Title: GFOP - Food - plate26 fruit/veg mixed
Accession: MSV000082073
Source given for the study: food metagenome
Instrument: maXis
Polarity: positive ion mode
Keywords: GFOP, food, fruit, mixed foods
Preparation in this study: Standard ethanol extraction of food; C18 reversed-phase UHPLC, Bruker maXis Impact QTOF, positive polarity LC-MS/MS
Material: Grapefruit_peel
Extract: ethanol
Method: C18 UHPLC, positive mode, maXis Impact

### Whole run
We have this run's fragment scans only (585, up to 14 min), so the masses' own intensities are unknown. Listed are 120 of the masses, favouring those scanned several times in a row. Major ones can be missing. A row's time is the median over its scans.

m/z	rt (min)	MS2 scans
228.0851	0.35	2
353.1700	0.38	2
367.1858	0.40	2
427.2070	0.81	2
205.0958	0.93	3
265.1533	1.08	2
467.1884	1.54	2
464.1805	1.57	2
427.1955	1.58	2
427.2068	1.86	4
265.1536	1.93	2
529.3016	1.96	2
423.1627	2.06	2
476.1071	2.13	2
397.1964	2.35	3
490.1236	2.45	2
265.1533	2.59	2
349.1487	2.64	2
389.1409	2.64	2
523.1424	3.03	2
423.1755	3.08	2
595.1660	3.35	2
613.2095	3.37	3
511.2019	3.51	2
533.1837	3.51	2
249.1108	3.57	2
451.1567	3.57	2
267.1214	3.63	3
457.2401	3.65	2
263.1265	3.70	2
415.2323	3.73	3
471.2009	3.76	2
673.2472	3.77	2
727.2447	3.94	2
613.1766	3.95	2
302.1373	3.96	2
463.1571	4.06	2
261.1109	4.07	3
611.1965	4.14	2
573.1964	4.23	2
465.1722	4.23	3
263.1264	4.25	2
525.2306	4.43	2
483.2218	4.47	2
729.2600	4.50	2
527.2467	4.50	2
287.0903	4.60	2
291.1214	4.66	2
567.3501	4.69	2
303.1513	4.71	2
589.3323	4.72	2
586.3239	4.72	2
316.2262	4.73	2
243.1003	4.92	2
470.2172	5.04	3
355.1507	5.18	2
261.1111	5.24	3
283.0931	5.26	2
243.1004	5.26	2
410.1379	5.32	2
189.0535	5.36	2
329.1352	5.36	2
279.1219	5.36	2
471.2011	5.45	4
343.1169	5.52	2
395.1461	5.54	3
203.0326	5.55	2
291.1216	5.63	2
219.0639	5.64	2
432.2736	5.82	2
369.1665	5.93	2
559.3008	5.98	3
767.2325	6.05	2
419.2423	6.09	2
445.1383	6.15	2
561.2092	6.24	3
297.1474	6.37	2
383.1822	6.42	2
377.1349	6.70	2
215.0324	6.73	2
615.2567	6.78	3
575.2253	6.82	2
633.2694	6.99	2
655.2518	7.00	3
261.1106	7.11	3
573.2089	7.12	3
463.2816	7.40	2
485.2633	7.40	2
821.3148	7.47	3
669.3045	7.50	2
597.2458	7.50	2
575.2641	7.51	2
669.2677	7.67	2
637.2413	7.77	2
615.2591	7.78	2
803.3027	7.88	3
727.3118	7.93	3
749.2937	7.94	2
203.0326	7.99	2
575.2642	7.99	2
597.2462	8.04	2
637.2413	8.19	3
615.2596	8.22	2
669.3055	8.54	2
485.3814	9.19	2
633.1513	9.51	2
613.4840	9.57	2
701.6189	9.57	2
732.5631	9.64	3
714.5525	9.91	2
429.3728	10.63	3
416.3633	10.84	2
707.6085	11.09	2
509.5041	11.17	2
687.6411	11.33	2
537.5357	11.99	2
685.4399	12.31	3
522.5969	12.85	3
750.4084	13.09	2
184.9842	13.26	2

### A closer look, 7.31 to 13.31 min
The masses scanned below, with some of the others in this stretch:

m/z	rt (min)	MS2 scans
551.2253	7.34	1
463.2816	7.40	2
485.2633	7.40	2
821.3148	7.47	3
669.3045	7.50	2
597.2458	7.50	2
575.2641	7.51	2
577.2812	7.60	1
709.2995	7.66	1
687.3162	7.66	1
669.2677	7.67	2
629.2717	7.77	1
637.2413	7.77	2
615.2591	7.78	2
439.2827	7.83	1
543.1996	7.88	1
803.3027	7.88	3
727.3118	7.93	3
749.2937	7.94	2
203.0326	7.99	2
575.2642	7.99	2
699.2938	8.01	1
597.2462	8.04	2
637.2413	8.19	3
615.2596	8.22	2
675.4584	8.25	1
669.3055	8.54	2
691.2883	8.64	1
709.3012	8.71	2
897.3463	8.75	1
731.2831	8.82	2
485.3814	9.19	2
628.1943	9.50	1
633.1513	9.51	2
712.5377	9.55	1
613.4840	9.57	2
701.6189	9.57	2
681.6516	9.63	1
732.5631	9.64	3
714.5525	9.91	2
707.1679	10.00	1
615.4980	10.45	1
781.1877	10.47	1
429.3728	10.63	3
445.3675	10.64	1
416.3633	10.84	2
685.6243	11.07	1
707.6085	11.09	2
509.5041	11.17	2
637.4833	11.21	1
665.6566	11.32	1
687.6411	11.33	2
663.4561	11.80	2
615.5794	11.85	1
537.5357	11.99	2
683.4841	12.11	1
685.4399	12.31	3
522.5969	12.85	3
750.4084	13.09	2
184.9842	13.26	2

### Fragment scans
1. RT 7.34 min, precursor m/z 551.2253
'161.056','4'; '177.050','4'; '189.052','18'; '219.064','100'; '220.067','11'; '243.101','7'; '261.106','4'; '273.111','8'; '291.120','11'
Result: Tentative composition C31H35O9+.

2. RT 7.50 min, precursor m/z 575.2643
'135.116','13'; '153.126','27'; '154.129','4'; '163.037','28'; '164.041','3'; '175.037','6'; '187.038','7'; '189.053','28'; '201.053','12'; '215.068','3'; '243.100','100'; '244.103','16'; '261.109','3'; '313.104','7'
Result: Ion C34H39O8+, likely [M+H]+ of C34H38O8; structure open. Another ion of the same compound would help confirm this.

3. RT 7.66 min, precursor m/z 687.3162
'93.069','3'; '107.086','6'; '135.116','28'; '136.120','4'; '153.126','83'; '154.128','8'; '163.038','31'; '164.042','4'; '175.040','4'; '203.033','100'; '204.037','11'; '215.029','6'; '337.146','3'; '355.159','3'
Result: Tentative composition C40H47O10+.

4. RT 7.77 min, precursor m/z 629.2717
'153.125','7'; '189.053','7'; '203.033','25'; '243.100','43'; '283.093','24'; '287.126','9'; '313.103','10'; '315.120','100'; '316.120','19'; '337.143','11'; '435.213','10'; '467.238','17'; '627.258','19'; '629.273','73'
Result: Tentative formulas, best first: C37H41O9+ 0.25. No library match.

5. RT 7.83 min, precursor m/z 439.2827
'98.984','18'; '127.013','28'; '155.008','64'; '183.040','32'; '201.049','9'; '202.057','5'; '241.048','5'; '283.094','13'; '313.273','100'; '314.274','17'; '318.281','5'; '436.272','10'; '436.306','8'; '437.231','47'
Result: Tentatively CCCCCCCCCCCCCCCC(=O)OCC(O)COP(=O)(O)OCC or a related isomer (C21H43O7P, [M+H]+).

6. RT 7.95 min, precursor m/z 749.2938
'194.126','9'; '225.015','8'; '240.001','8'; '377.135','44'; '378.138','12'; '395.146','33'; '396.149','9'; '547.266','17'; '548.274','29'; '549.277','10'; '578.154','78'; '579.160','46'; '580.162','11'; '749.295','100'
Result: Tentatively CC(=CCOc1c2c(cc3occc13)OC1(C=C2)OC(CCC(C)=CCOc2c3ccoc3cc3oc(=O)ccc23)C(C)(C)O1)CCC(O)C(C)(C)O or a related isomer (C42H46O11, [M+Na]+). Class: Coumarins and derivatives.
Structure candidates for C42H46O11 [M+Na]+, most likely first: CC(=CCOc1c2c(cc3occc13)OC1(C=C2)OC(CCC(C)=CCOc2c3ccoc3cc3oc(=O)ccc23)C(C)(C)O1)CCC(O)C(C)(C)O 0.37; Paradisin A, CC(=CCOc1c2ccoc2cc2oc(=O)ccc12)CCC(OC(C)(C)C(O)CCC(C)=CCOc1c2ccoc2cc2oc(=O)ccc12)C(C)(C)O 0.19; CC(=CCOc1c2c(cc3ccoc13)OC1(C=C2)OC(CCC(C)=CCOc2c3ccoc3cc3oc(=O)ccc23)C(C)(C)O1)CCC(O)C(C)(C)O 0.04; other 0.40

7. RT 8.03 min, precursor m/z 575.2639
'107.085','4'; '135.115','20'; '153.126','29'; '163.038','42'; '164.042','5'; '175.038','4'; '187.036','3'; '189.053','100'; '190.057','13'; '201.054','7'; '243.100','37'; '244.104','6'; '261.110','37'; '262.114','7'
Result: Ion formula C34H39O8+; adduct and structure open. Another ion of the same compound would help confirm this.

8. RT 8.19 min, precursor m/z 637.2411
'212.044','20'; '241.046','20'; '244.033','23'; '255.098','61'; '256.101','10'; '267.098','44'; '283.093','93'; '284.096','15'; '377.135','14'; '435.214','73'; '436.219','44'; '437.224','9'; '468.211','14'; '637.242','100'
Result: Tentative composition C36H38NaO9+.

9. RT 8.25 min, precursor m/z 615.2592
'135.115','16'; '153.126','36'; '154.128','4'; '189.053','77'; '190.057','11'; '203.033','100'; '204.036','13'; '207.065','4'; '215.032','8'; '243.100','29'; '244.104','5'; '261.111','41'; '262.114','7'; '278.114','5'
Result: Tentative composition C36H39O9+. Another ion of the same compound would help confirm this.

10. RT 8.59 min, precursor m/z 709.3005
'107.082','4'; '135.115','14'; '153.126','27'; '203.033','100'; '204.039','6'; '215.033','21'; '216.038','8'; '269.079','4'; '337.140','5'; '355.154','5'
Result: Ion formula C42H45O10+; adduct and structure open. Class: Coumarins and derivatives.
Structure candidates, most likely first: Epoxybergamottin, CC(=CCOc1c2ccoc2cc2oc(=O)ccc12)CCC1OC1(C)C as [2M+H]+ 0.25; Lansiumarin C, C=C(C)C(O)CCC(C)=CCOc1c2occc2cc2ccc(=O)oc12 as [2M+H]+ 0.13; C=C(C)C(CCC(C)=CCOc1c2ccoc2cc2oc(=O)ccc12)OC(C)(C)C(O)CCC(C)=CCOc1c2ccoc2cc2oc(=O)ccc12 as [M+H]+ 0.10; CC(=CCOc1c2c(cc3occc13)OC1(C=C2)OC(CCC(C)=CCOc2c3ccoc3cc3oc(=O)ccc23)C(C)(C)O1)CCC1OC1(C)C as [M+H]+ 0.06; CC(=CCOc1c2occc2cc2ccc(=O)oc12)CCC1OC1(C)C as [2M+H]+ 0.06; other 0.40

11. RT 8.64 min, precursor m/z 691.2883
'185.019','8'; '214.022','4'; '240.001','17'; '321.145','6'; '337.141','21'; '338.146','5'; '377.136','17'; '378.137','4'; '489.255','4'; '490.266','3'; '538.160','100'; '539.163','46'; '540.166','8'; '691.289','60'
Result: Tentatively CC(=CCOc1c2c(cc3occc13)OC1(C=C2)OC(CCC(C)=CCOc2ccc3ccc(=O)oc3c2)C(C)(C)O1)CCC1OC1(C)C or a related isomer (C40H44O9, [M+Na]+).
Structure candidates for C40H44O9 [M+Na]+, most likely first: CC(=CCOc1c2c(cc3occc13)OC1(C=C2)OC(CCC(C)=CCOc2ccc3ccc(=O)oc3c2)C(C)(C)O1)CCC1OC1(C)C 0.30; CC(=CCOc1ccc2c(c1)OC1(C=C2)OC(CCC(C)=CCOc2c3ccoc3cc3oc(=O)ccc23)C(C)(C)O1)CCC1OC1(C)C 0.14; CC(=CCOc1coc2cc3c(cc12)C=CC1(O3)OC(CCC(C)=CCOc2ccc3ccc(=O)oc3c2)C(C)(C)O1)CCC1OC1(C)C 0.05; CC(=CCOc1cccc2c1C=CC1(O2)OC(CCC(C)=CCOc2c3ccoc3cc3oc(=O)ccc23)C(C)(C)O1)CCC1OC1(C)C 0.05; CC(=CCOC1=CC2(Oc3cc4occc4cc31)OC(CCC(C)=CCOc1ccc3ccc(=O)oc3c1)C(C)(C)O2)CCC1OC1(C)C 0.03; other 0.43

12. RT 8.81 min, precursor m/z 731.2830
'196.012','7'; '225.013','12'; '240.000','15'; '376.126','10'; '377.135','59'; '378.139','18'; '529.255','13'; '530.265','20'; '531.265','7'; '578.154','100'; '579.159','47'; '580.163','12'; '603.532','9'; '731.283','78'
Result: Ion formula C42H44NaO10+; adduct and structure open. Another ion of the same compound would help confirm this.

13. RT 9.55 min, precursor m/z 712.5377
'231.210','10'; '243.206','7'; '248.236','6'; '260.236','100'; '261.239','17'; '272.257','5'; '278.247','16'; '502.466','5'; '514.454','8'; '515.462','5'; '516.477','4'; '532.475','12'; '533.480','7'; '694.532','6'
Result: Precursor loses C6H12O6 to 532.475. Tentatively the lipid HexCer 34:3;O3 (C40H73NO9, [M+H]+).

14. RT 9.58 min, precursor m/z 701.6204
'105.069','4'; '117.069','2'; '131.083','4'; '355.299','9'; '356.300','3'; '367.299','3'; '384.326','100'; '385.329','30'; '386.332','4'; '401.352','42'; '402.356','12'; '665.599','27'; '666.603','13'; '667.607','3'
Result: Precursor loses 2 H2O to 665.599. Tentative composition C44H81N2O4+. Class: Fatty Acyls.
Structure candidates for C44H80N2O4 [M+H]+, most likely first: CCCCCCC(O)CCCCCCCCCCC(=O)NCc1cccc(CNC(=O)CCCCCCCCCCC(O)CCCCCC)c1 0.28; CCCCCCC(O)CCCCCCCCCCC(=O)NCc1ccc(CNC(=O)CCCCCCCCCCC(O)CCCCCC)cc1 0.17; CCCCCCCC(O)CCCCCCCCCC(=O)NCc1cccc(CNC(=O)CCCCCCCCCC(O)CCCCCCC)c1 0.03; other 0.52

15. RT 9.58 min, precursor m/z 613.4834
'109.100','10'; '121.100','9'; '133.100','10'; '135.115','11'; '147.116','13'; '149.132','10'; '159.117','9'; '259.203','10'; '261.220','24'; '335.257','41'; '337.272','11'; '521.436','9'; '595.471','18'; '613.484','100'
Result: Precursor loses H2O to 595.471. Fragments with one fitting formula: 149.132 C11H17+, 147.116 C11H15+, 133.100 C10H13+, 121.100 C9H13+. No formula scored well. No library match.

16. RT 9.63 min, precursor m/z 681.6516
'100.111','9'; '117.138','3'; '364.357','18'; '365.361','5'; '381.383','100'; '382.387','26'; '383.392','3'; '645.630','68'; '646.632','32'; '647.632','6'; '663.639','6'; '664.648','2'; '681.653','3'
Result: Precursor loses 2 H2O to 645.630. Tentatively CCCCCCC(O)CCCCCCCCCCC(=O)NCCCCCCNC(=O)CCCCCCCCCCC(O)CCCCCC or a related isomer (C42H84N2O4, [M+H]+). Class: Fatty Acyls.

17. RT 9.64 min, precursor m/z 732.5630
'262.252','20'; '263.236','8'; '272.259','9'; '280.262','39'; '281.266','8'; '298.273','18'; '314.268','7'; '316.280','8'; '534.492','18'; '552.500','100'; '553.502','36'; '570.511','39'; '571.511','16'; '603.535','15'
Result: Precursor loses C6H10O5 to 570.511, C6H12O6 to 552.500. Ion formula C40H78NO10+; adduct and structure open. Class: Sphingolipids.

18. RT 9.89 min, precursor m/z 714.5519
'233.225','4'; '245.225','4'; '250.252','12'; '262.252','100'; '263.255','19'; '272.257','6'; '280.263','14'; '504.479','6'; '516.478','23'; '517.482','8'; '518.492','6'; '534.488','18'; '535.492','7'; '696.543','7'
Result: Precursor loses C6H12O6 to 534.488. Tentatively the lipid HexCer 34:2;O3 (C40H75NO9, [M+H]+).

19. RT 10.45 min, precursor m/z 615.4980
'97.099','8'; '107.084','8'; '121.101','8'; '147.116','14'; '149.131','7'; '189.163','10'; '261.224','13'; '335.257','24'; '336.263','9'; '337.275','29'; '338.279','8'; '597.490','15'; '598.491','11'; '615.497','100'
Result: Ion formula C39H67O5+; adduct and structure open.

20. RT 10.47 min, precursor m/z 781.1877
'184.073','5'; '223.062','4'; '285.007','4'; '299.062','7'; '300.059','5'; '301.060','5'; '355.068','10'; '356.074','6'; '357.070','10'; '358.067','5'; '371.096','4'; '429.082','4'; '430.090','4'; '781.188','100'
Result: Likely siloxane background ion. This scan alone may not settle the call.

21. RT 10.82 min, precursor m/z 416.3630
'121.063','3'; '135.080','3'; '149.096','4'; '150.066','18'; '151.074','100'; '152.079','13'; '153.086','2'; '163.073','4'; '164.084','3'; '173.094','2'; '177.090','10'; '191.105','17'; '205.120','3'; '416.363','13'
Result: Tentative formulas, best first: C26H46N3O+ 0.23. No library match.

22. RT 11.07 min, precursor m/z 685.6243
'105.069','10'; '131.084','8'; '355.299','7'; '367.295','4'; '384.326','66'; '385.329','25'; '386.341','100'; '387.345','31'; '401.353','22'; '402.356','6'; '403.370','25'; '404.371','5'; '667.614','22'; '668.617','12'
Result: Precursor loses H2O to 667.614. Tentative composition C44H81N2O3+.
Structure candidates for C44H80N2O3 [M+H]+, most likely first: CCCCCCCCCCCCCCCCCC(=O)NCc1cccc(CNC(=O)CCCCCCCCCCC(O)CCCCCC)c1 0.26; other 0.74

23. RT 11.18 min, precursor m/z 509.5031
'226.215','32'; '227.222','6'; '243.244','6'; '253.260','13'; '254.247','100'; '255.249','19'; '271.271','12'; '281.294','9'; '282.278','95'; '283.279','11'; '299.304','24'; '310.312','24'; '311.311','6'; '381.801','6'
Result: Tentatively N-[2-(tetradecanoylamino)ethyl]hexadecanamide, CCCCCCCCCCCCCCCC(=O)NCCNC(=O)CCCCCCCCCCCCC or a related isomer (C32H64N2O2, [M+H]+). Class: Fatty Acyls.

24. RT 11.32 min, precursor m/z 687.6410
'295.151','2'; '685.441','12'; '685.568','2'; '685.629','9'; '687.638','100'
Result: Ion formula C42H84N2NaO3+; adduct and structure open. Another ion of the same compound would help confirm this.

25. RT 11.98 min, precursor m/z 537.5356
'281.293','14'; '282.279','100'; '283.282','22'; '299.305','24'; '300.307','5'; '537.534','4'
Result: Tentatively N-[2-(hexadecanoylamino)ethyl]hexadecanamide, CCCCCCCCCCCCCCCC(=O)NCCNC(=O)CCCCCCCCCCCCCCC or a related isomer (C34H68N2O2, [M+H]+). Class: Fatty Acyls.

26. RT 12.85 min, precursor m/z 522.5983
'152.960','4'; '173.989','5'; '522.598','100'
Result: Tentative composition C36H76N+. This scan alone may not settle the call.

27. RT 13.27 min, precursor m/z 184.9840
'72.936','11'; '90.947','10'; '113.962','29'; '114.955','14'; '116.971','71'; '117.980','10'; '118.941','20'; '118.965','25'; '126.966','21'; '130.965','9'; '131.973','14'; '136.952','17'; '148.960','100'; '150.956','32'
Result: Likely inorganic or metal-containing ion.

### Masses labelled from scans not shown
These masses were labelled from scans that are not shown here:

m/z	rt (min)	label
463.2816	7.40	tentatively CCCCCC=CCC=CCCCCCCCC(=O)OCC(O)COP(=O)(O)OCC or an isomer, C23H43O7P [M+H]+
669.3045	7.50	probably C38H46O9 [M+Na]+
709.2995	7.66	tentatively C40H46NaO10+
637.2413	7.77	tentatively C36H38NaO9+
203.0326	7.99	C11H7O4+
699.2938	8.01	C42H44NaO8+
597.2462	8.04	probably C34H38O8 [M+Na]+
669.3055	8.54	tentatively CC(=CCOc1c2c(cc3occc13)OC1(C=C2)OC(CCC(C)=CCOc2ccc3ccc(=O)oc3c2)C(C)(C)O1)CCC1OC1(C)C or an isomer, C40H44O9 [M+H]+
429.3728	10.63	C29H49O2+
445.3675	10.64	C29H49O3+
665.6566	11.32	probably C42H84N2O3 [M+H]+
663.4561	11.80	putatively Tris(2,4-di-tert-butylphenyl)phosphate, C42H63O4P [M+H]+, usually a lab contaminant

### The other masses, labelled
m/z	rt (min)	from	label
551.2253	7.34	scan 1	tentatively C31H35O9+
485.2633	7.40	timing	probably [M+Na]+ of the molecule that gives 463.2816 (tentatively CCCCCC=CCC=CCCCCCCCC(=O)OCC(O)COP(=O)(O)OCC or an isomer)
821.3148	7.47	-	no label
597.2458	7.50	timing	probably [M+Na]+ of the molecule that gives 575.2641 (C34H38O8)
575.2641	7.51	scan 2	probably C34H38O8 [M+H]+
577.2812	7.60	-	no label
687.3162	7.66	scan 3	tentatively C40H47O10+
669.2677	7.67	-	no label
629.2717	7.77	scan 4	no label
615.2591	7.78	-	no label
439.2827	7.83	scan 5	tentatively CCCCCCCCCCCCCCCC(=O)OCC(O)COP(=O)(O)OCC or an isomer, C21H43O7P [M+H]+
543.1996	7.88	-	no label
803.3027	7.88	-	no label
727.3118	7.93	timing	probably [M+H]+ of the molecule that gives 749.2937 (C42H46O11)
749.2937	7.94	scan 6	tentatively CC(=CCOc1c2c(cc3occc13)OC1(C=C2)OC(CCC(C)=CCOc2c3ccoc3cc3oc(=O)ccc23)C(C)(C)O1)CCC(O)C(C)(C)O or an isomer, C42H46O11 [M+Na]+
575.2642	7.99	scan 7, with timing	probably [M+H]+ of the molecule that gives 597.2462 (C34H38O8)
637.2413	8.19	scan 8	tentatively C36H38NaO9+
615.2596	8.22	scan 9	tentatively C36H39O9+
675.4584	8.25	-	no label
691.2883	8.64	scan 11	tentatively CC(=CCOc1c2c(cc3occc13)OC1(C=C2)OC(CCC(C)=CCOc2ccc3ccc(=O)oc3c2)C(C)(C)O1)CCC1OC1(C)C or an isomer, C40H44O9 [M+Na]+
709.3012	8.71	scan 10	C42H45O10+
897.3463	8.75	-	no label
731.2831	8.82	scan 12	probably C42H44NaO10+
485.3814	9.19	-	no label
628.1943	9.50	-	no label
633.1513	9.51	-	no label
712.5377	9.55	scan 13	tentatively HexCer 34:3;O3, C40H73NO9 [M+H]+
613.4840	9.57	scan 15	no label
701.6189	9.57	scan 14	tentatively C44H81N2O4+
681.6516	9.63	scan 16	tentatively CCCCCCC(O)CCCCCCCCCCC(=O)NCCCCCCNC(=O)CCCCCCCCCCC(O)CCCCCC or an isomer, C42H84N2O4 [M+H]+, usually a lab contaminant
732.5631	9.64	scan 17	C40H78NO10+
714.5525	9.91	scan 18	tentatively HexCer 34:2;O3, C40H75NO9 [M+H]+
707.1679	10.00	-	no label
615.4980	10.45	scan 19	C39H67O5+
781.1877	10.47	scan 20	probably a siloxane background ion
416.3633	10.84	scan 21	no label
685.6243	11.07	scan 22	tentatively C44H81N2O3+
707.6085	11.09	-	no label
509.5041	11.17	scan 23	tentatively N-[2-(tetradecanoylamino)ethyl]hexadecanamide or an isomer, C32H64N2O2 [M+H]+, usually a lab contaminant
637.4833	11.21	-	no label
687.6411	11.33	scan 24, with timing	probably [M+Na]+ of the molecule that gives 665.6566 (C42H84N2O3)
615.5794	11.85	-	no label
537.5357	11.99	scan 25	tentatively N-[2-(hexadecanoylamino)ethyl]hexadecanamide or an isomer, C34H68N2O2 [M+H]+, usually a lab contaminant
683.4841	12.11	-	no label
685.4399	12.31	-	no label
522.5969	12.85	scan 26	tentatively C36H76N+
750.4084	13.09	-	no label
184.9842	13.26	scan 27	probably an inorganic or metal-containing ion

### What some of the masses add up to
- At 7.40 min, 2 masses probably come from one molecule, tentatively CCCCCC=CCC=CCCCCCCCC(=O)OCC(O)COP(=O)(O)OCC or an isomer (C23H43O7P): 463.2816 [M+H]+ and 485.2633 [M+Na]+.
- At 7.51 min, 2 masses probably come from one molecule, C34H38O8: 575.2641 [M+H]+ and 597.2458 [M+Na]+.
- At 7.94 min, 2 masses probably come from one molecule, tentatively CC(=CCOc1c2c(cc3occc13)OC1(C=C2)OC(CCC(C)=CCOc2c3ccoc3cc3oc(=O)ccc23)C(C)(C)O1)CCC(O)C(C)(C)O or an isomer (C42H46O11): 749.2937 [M+Na]+ and 727.3118 [M+H]+.
- At 8.04 min, 2 masses probably come from one molecule, C34H38O8: 597.2462 [M+Na]+ and 575.2642 [M+H]+.
- At 11.32 min, 2 masses probably come from one molecule, C42H84N2O3: 665.6566 [M+H]+ and 687.6411 [M+Na]+.